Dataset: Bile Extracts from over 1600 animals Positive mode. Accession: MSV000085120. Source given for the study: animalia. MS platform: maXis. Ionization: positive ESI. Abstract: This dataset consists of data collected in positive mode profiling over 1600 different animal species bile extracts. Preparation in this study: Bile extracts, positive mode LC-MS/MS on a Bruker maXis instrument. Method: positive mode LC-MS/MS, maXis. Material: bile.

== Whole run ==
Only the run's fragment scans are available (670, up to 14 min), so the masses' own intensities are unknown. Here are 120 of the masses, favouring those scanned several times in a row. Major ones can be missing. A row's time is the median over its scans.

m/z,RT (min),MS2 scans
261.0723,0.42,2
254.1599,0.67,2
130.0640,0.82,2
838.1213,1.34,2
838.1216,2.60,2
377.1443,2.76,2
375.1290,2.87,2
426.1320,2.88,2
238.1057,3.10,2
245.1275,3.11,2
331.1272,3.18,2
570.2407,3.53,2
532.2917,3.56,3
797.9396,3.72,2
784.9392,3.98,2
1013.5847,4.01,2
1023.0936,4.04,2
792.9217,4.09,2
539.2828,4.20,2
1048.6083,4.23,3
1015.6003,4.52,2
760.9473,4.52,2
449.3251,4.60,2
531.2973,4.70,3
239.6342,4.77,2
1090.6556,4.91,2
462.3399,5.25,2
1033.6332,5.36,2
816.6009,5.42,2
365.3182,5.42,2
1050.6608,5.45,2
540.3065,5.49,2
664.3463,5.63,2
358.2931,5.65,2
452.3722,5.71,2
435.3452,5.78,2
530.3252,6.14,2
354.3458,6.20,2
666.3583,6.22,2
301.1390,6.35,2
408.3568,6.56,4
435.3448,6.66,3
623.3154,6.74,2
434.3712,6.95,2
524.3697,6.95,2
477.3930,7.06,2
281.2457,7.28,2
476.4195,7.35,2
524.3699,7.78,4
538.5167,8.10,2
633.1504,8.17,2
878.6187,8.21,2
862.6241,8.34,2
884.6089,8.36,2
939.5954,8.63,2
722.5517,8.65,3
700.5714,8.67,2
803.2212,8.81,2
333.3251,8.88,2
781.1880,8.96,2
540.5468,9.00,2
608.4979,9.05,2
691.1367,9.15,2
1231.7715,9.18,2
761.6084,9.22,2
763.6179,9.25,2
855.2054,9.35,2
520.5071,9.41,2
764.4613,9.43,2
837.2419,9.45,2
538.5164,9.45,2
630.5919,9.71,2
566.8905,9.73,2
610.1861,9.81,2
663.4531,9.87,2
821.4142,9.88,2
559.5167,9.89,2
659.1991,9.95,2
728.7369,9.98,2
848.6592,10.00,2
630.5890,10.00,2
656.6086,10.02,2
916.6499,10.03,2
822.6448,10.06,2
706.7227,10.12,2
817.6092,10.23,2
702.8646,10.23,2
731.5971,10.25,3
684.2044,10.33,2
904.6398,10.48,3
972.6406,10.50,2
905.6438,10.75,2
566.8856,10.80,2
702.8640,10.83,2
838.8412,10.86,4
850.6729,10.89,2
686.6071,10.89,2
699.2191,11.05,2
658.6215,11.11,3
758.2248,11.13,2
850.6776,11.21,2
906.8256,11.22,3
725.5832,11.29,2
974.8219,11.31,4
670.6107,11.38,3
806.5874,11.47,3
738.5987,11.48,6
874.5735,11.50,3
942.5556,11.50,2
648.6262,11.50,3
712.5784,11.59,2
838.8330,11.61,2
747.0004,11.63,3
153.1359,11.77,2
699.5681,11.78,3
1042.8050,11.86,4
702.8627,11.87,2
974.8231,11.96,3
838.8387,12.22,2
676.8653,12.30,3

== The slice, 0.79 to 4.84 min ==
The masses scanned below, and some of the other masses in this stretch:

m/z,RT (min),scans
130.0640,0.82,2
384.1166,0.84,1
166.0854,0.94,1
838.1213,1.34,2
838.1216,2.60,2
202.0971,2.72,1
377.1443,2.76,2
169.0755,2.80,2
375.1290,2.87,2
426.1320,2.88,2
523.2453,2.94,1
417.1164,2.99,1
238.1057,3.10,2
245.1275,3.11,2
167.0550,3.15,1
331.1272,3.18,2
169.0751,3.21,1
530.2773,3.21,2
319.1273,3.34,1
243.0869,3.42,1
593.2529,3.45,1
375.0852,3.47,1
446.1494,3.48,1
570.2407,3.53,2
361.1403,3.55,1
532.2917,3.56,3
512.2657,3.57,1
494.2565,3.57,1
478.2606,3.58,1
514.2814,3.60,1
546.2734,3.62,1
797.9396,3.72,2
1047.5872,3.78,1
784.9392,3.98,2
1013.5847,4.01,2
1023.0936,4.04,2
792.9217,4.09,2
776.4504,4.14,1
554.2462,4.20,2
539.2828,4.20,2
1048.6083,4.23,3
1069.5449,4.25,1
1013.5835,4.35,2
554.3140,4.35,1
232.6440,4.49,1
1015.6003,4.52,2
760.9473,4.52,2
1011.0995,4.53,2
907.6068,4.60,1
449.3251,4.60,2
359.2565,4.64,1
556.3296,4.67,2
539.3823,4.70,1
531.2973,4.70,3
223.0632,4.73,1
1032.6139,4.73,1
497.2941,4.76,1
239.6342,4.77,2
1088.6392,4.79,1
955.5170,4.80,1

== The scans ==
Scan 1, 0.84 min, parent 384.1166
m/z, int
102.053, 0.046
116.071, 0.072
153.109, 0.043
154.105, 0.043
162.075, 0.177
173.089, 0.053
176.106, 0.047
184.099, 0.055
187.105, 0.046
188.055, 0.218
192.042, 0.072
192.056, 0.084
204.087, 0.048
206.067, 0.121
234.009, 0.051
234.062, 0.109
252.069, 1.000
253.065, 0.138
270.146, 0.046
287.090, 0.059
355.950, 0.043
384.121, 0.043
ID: Formula C14H17N5O8, ion [M+H]+. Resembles S-N6-succinyladenosine (O=C(O)CC(Nc1ncnc2c1ncn2C1OC(CO)C(O)C1O)C(=O)O) but not peak for peak; possibly an isomer. Compound class: Purine nucleosides.
Annotated peaks: 162.075 C6H12NO4+

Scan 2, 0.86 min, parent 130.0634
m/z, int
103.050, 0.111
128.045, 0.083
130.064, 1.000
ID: Best ion formula, uncertain: C9H8N+. A better scan would help confirm this.

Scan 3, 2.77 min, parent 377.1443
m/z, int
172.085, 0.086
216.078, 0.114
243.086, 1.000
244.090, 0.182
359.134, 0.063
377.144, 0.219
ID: C17H20N4O6, seen as [M+H]+; assigned to Riboflavin, Cc1cc2nc3c(=O)[nH]c(=O)nc-3n(CC(O)C(O)C(O)CO)c2cc1C. Confidence 0.93. Class: Pteridines and derivatives.
Candidates for C17H20N4O6 [M+H]+, with the chance of each: Riboflavin, Cc1cc2nc3c(=O)[nH]c(=O)nc-3n(CC(O)C(O)C(O)CO)c2cc1C: 93% | none of these: 7%
Annotated peaks: 172.085 C10H10N3+ | 359.134 C17H19N4O5+ (loss of H2O) | 377.144 precursor

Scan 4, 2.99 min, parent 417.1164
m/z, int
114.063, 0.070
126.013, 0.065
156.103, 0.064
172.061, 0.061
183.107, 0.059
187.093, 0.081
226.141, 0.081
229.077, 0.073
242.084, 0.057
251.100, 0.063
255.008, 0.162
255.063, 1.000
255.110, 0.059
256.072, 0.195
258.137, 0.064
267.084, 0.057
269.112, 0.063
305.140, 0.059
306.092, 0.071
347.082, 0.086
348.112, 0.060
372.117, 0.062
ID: C21H21O9+; most likely C21H20O9 as [M+H]+. No structure assigned. Confidence 0.77. Class: Flavonoids.
Annotated peaks: 255.063 C15H11O4+ (loss of C6H10O5) | 267.084 C13H15O6+ (loss of C8H6O3)

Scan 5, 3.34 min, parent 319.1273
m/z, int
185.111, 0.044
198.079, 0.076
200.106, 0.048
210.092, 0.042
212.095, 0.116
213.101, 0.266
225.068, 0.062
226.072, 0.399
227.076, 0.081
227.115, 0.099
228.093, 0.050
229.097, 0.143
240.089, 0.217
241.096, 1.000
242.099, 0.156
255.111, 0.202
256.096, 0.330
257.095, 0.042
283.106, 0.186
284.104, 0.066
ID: C16H19N2O5+; most likely C16H18N2O5 as [M+H]+. No structure assigned. Confidence 0.94.
Candidates for C16H18N2O5 [M+H]+, with the chance of each: C=CC1=C(C)C(O)(C=C2NC(=O)C(CCC(=O)O)=C2C)NC1=O: 10% | C=CC1=C(C)C(=O)NC1(O)C=C1NC(=O)C(CCC(=O)O)=C1C: 8% | C=CC1=C(C)C(=O)NC1=CC1(O)NC(=O)C(CCC(=O)O)=C1C: 5% | none of these: 77%
Annotated peaks: 200.106 C13H14NO+ (loss of C3H5NO4) | 210.092 C14H12NO+ (loss of C2H7NO4) | 213.101 C13H13N2O+ (loss of C3H6O4) | 227.115 C14H15N2O+ (loss of C2H4O4) | 229.097 C13H13N2O2+ (loss of C3H6O3) | 241.096 C14H13N2O2+ (loss of C2H6O3) | 255.111 C15H15N2O2+ (loss of CH2O2 + H2O) | 256.096 C15H14NO3+ (loss of CH5NO2) | 283.106 C16H15N2O3+ (loss of 2 H2O)

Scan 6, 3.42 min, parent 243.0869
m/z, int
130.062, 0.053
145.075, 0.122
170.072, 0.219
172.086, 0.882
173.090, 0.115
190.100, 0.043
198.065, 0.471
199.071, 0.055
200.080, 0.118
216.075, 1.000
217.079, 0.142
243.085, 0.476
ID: lumichrome, C12H10N4O2, [M+H]+, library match (level 2). SMILES Cc1cc2nc3[nH]c(=O)[nH]c(=O)c3nc2cc1C. Belongs to Organoheterocyclic compounds > Pteridines and derivatives.
Annotated peaks: 145.075 C9H9N2+ (loss of C3H2N2O2) | 172.086 C10H10N3+ (loss of C2HNO2) | 198.065 C11H8N3O+ (loss of CH3NO) | 200.080 C11H10N3O+ (loss of HNCO) | 216.075 C11H10N3O2+ (loss of HCN) | 243.085 precursor

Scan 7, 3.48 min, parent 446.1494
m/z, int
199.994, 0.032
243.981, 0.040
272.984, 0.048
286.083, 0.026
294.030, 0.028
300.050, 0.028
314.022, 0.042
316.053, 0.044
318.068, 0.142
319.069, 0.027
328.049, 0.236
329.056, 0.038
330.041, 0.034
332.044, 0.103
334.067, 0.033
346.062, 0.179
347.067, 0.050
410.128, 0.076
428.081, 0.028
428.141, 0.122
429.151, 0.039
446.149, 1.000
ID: Mass differences fit H2O to 428.141, 2 H2O to 410.128.

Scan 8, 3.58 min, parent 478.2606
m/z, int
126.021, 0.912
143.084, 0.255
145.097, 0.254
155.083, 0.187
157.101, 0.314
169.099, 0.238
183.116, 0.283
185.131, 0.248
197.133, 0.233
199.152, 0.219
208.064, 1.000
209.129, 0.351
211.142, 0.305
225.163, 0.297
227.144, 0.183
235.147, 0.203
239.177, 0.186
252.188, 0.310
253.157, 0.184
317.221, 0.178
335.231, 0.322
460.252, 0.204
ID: Composition C26H40NO5S+; not identified further. Confidence 0.99. Class: Steroids and steroid derivatives. May be an in-source fragment.
Annotated peaks: 126.021 C2H8NO3S+ | 143.084 C11H11+ | 157.101 C12H13+ | 169.099 C13H13+ | 183.116 C14H15+ | 185.131 C14H17+ | 199.152 C12H23S+ | 208.064 C7H14NO4S+ | 225.163 C17H21+ | 235.147 C18H19+ | 239.177 C18H23+ | 253.157 C18H21O+ | 460.252 C26H38NO4S+ (loss of H2O)

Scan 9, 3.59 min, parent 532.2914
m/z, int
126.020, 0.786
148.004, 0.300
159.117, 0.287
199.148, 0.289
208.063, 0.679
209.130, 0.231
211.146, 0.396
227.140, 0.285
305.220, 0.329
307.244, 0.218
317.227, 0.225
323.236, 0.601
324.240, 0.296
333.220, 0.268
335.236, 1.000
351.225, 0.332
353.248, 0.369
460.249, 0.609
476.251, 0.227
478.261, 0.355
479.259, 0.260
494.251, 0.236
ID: C26H46NO8S+; most likely C26H45NO8S as [M+H]+. No structure assigned. Confidence 0.91. Class: Steroids and steroid derivatives.
Candidates for C26H45NO8S [M+H]+, with the chance of each: CC(CCC(=O)NCCS(=O)(=O)O)C1CCC2C3C(O)CC4C(O)C(O)CCC4(C)C3CC(O)C12C: 8% | CC(CCC(=O)NCCS(=O)(=O)O)C1CCC2(O)C3C(O)CC4CC(O)CC(O)C4(C)C3CCC12C: 8% | none of these: 84%
Annotated peaks: 159.117 C12H15+ | 199.148 C15H19+ | 208.063 C7H14NO4S+ | 209.130 C16H17+ | 211.146 C16H19+ | 227.140 C16H19O+ | 460.249 C26H38NO4S+ | 478.261 C26H40NO5S+ (loss of 3 H2O)

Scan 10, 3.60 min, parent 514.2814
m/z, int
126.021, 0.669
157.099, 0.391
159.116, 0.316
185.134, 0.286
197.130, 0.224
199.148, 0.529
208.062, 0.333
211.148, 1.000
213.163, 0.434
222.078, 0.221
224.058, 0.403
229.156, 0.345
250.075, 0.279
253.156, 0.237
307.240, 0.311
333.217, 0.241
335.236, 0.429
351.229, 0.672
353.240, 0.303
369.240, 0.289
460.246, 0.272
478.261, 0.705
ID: Composition C26H44NO7S+; not identified further. Confidence 0.99. Class: Steroids and steroid derivatives.
Candidates, with the chance of each: CC(CC(O)C(=O)NCCS(=O)(=O)O)C1CCC2C3C(O)CC4CC(O)CCC4(C)C3CC(O)C12C as [M+H-H2O]+: 20% | CC(C=CC(=O)NCCS(=O)(=O)O)C1CCC2C3C(O)C(O)C4CC(O)CCC4(C)C3CCC12C as [M+H]+: 4% | none of these: 76%
Annotated peaks: 126.021 C2H8NO3S+ | 157.099 C12H13+ | 159.116 C12H15+ | 185.134 C11H21S+ | 197.130 C15H17+ | 199.148 C15H19+ | 208.062 C7H14NO4S+ | 211.148 C16H19+ | 213.163 C16H21+ | 222.078 C8H16NO4S+ | 224.058 C7H14NO5S+ | 229.156 C16H21O+ | 250.075 C9H16NO5S+ | 253.156 C18H21O+ | 307.240 C23H31+ | 333.217 C24H29O+ | 351.229 C24H31O2+ | 478.261 C26H40NO5S+ (loss of 2 H2O)

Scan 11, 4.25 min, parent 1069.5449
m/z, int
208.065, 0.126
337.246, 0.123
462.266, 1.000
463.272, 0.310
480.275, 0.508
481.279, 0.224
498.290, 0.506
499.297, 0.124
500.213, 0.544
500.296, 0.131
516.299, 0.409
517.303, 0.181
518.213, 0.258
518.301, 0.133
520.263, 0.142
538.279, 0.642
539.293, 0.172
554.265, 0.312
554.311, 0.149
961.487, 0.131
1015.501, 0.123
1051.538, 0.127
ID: Composition C52H90KN2O14S2+; not identified further. This ion alone may not settle the call. Confidence 0.92.
Annotated peaks: 1051.538 C52H88KN2O13S2+ (loss of H2O)

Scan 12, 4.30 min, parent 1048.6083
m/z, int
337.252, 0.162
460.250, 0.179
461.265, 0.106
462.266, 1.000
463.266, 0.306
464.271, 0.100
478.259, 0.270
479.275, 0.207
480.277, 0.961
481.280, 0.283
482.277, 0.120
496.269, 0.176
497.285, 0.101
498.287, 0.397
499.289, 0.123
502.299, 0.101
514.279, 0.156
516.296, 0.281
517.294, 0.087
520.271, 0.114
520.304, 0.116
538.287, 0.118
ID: Tentatively Taurocholic acid, CC(CCC(=O)NCCS(=O)(=O)O)C1CCC2C3C(O)CC4CC(O)CCC4(C)C3CC(O)C12C or a related isomer (C26H45NO7S, [2M+NH4]+). Confidence 0.70. Class: Steroids and steroid derivatives. This ion alone may not settle the call.

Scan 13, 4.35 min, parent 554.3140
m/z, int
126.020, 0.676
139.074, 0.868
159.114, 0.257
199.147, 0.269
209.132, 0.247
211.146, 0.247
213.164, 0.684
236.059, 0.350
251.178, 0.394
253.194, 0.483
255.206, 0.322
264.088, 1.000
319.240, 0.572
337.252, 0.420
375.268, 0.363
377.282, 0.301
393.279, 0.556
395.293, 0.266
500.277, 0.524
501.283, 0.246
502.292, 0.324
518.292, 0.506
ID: Composition C29H48NO7S+; not identified further. Confidence 0.98. Class: Steroids and steroid derivatives.
Annotated peaks: 126.020 C2H8NO3S+ | 139.074 C8H11O2+ | 199.147 C15H19+ | 209.132 C16H17+ | 211.146 C16H19+ | 236.059 C8H14NO5S+ | 251.178 C19H23+ | 253.194 C19H25+ | 264.088 C10H18NO5S+ | 319.240 C21H35S+ | 500.277 C29H42NO4S+ (loss of 3 H2O) | 518.292 C29H44NO5S+ (loss of 2 H2O)

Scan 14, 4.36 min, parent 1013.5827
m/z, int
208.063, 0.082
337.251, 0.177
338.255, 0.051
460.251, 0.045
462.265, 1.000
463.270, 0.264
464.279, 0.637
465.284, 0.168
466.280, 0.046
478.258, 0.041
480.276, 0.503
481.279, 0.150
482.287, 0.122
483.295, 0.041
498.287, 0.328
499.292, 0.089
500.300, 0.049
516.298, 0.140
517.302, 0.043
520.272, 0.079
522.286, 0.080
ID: Best ion formula, uncertain: C52H89N2O13S2+. This ion alone may not settle the call. Confidence 0.71.
Annotated peaks: 208.063 C7H14NO4S+

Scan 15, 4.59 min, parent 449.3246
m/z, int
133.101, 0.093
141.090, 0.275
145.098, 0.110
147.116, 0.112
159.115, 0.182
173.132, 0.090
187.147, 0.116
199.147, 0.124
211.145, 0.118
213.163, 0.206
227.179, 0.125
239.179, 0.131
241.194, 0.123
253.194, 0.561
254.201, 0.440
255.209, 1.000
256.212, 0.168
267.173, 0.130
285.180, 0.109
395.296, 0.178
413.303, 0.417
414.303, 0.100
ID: Composition C27H45O5+; not identified further. Confidence 0.97. Class: Steroids and steroid derivatives.
Annotated peaks: 133.101 C10H13+ | 141.090 C8H13O2+ | 147.116 C11H15+ | 159.115 C12H15+ | 173.132 C13H17+ | 187.147 C14H19+ | 199.147 C15H19+ | 211.145 C16H19+ | 213.163 C16H21+ | 227.179 C17H23+ | 239.179 C18H23+ | 241.194 C18H25+ | 255.209 C19H27+ (loss of C8H18O5) | 395.296 C27H39O2+ (loss of 3 H2O) | 413.303 C27H41O3+ (loss of 2 H2O)

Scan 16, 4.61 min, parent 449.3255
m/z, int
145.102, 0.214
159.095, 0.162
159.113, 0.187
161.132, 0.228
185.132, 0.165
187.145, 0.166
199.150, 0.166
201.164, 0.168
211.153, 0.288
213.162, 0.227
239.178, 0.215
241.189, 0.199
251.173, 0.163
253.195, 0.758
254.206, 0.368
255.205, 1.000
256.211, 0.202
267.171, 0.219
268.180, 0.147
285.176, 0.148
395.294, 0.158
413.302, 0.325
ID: Composition C27H45O5+; not identified further. Much of the strong signal is not assigned to this ion.

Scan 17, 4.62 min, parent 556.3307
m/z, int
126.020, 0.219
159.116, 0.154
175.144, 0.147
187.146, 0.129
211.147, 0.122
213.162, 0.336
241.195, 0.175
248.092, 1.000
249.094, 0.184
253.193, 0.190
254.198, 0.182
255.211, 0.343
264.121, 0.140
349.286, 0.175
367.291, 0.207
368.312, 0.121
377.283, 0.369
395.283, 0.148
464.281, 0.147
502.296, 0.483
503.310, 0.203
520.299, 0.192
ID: Best ion formula, uncertain: C29H50NO7S+. Confidence 0.82. Class: Steroids and steroid derivatives.
Annotated peaks: 159.116 C12H15+ | 187.146 C14H19+ | 211.147 C16H19+ | 213.162 C16H21+ | 253.193 C19H25+ | 264.121 C14H18NO4+ | 349.286 C26H37+ | 368.312 C22H42NO3+ (loss of C7H8O4S) | 464.281 C26H42NO4S+ (loss of C3H8O3) | 502.296 C29H44NO4S+ (loss of 3 H2O)

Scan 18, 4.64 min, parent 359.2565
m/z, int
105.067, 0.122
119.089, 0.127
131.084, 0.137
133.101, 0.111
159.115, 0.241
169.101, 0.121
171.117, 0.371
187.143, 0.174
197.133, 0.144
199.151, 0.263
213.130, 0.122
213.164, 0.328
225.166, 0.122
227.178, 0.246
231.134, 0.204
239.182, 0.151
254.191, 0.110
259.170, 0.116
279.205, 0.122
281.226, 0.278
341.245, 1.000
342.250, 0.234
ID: Composition C23H35O3+; not identified further. Confidence 0.99. Class: Steroids and steroid derivatives.
Annotated peaks: 131.084 C10H11+ | 133.101 C10H13+ | 159.115 C12H15+ | 169.101 C13H13+ (loss of C10H22O3) | 171.117 C13H15+ (loss of C10H20O3) | 197.133 C15H17+ (loss of C8H18O3) | 213.164 C16H21+ (loss of C7H14O3) | 227.178 C17H23+ (loss of C6H12O3) | 259.170 C17H23O2+ (loss of C6H12O) | 281.226 C21H29+ (loss of C2H6O3) | 341.245 C23H33O2+ (loss of H2O)

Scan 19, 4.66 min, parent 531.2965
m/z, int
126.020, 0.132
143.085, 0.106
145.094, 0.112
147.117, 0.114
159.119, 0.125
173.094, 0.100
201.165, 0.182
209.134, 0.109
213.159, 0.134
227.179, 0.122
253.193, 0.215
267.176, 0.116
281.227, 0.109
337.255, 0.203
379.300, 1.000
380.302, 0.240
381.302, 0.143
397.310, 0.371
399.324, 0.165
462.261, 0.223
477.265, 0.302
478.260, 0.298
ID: Composition C27H47O8S+; not identified further. Confidence 0.98.
Annotated peaks: 143.085 C11H11+ | 147.117 C11H15+ | 159.119 C9H19S+ | 173.094 C12H13O+ | 209.134 C13H21S+ | 227.179 C17H23+ | 253.193 C19H25+ | 397.310 C24H45O2S+ (loss of C3H2O6) | 399.324 C24H47O2S+ (loss of C3O6) | 477.265 C27H41O5S+ (loss of 3 H2O)

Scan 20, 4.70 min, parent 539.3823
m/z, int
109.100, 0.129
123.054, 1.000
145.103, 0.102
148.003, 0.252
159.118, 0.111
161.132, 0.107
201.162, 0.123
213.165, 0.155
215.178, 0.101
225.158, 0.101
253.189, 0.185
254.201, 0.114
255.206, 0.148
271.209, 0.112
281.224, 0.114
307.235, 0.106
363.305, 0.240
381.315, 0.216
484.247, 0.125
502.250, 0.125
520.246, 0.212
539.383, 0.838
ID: Fragments with one fitting formula: 161.132 C12H17+.

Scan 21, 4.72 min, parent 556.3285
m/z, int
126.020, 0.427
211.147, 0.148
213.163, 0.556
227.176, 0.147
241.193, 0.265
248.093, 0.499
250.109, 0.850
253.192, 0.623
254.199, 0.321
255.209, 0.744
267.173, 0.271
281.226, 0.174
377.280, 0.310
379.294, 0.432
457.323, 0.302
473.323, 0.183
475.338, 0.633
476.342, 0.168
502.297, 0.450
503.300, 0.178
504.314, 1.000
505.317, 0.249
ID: Composition C29H50NO7S+; not identified further. Confidence 0.93. Class: Steroids and steroid derivatives. A better scan would help confirm this.
Annotated peaks: 126.020 C2H8NO3S+ | 211.147 C16H19+ | 213.163 C16H21+ | 227.176 C17H23+ | 241.193 C18H25+ | 248.093 C10H18NO4S+ | 250.109 C10H20NO4S+ | 253.192 C19H25+ | 255.209 C19H27+ | 267.173 C19H23O+ | 377.280 C27H37O+ | 379.294 C27H39O+ | 475.338 C29H47O5+ (loss of H3NO2S) | 502.297 C29H44NO4S+ (loss of 3 H2O)

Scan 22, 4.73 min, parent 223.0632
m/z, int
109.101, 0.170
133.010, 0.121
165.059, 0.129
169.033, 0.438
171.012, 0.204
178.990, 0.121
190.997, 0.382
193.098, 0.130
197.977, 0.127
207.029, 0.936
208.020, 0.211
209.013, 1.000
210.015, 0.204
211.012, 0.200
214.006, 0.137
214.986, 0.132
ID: Reads as metal adduct ion. Confidence 0.67.

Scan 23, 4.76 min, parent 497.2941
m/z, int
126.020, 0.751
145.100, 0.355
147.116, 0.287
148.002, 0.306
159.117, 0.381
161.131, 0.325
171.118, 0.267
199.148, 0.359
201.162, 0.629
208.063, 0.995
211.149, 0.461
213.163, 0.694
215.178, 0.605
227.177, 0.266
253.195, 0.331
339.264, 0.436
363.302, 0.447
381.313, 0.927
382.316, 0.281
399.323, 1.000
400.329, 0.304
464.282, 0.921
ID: Composition C27H45O6S+; not identified further. Confidence 0.95. Class: Steroids and steroid derivatives.
Annotated peaks: 145.100 C11H13+ | 147.116 C11H15+ | 159.117 C12H15+ | 161.131 C12H17+ | 199.148 C15H19+ | 201.162 C15H21+ | 213.163 C16H21+ | 215.178 C16H23+ | 227.177 C17H23+ | 339.264 C24H35O+ | 363.302 C24H43S+ (loss of C3H2O6) | 381.313 C24H45OS+ (loss of C3O5) | 399.323 C27H43O2+ (loss of H2O4S)

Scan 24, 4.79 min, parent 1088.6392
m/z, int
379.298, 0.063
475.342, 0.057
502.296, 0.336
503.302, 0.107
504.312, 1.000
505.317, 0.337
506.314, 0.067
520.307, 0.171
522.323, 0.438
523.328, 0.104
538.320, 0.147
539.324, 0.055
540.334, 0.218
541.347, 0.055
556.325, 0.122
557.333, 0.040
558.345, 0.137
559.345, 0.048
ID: Best ion formula, uncertain: C58H99NNaO12S2+. This ion alone may not settle the call. Confidence 0.70.

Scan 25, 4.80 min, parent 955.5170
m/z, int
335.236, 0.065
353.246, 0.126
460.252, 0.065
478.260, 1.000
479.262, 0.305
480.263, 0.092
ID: C52H79N2O10S2+; most likely C26H39NO5S as [2M+H]+. No structure assigned. This ion alone may not settle the call. Confidence 0.71.

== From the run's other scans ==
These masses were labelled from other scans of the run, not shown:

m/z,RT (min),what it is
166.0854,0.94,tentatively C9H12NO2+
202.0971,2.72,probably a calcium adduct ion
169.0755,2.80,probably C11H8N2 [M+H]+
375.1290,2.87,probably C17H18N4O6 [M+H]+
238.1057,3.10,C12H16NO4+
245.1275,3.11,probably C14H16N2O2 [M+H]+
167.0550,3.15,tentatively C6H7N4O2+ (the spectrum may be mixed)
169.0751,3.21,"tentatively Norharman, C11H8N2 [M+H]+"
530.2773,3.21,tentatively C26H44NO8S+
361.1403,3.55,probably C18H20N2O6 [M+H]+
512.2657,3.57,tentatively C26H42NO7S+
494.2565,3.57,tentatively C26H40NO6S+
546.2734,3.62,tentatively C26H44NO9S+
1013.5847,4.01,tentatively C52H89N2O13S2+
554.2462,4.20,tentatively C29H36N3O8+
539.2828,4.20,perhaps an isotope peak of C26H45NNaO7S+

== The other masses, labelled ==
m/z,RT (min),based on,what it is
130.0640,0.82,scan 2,tentatively C9H8N+
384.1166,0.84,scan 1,"tentatively S-N6-succinyladenosine or an isomer, C14H17N5O8 [M+H]+"
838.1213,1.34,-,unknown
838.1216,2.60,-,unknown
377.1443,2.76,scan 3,"Riboflavin, C17H20N4O6 [M+H]+"
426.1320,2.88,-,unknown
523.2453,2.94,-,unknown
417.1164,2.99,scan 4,probably C21H20O9 [M+H]+
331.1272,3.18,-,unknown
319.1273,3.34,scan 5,probably C16H18N2O5 [M+H]+
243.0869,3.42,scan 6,"putatively lumichrome, C12H10N4O2 [M+H]+"
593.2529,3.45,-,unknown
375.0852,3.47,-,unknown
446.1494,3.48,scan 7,unknown
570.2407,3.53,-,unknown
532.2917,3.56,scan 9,probably C26H45NO8S [M+H]+
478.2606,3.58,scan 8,C26H40NO5S+
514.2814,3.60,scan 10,C26H44NO7S+
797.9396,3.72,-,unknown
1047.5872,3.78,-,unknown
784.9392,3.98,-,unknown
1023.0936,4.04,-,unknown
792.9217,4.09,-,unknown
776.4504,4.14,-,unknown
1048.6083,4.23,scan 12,"tentatively Taurocholic acid or an isomer, C26H45NO7S [2M+NH4]+"
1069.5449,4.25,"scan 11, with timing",probably [2M+K]+ of the molecule that gives 1048.6083 (tentatively Taurocholic acid or an isomer)
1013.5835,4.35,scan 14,tentatively C52H89N2O13S2+
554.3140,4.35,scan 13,C29H48NO7S+
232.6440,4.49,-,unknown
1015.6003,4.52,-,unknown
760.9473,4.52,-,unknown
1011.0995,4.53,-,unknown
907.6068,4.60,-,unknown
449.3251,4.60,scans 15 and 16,C27H45O5+
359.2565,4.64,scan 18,C23H35O3+
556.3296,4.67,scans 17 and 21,tentatively C29H50NO7S+
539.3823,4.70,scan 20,unknown
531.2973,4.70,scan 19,C27H47O8S+
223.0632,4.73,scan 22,probably a metal adduct ion
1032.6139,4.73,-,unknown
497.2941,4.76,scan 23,C27H45O6S+
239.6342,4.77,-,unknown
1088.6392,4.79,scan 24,tentatively C58H99NNaO12S2+
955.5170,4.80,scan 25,probably C26H39NO5S [2M+H]+

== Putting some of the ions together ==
- At 4.23 min, 2 masses probably come from one molecule, tentatively Taurocholic acid or an isomer (C26H45NO7S): 1048.6083 [2M+NH4]+ and 1069.5449 [2M+K]+.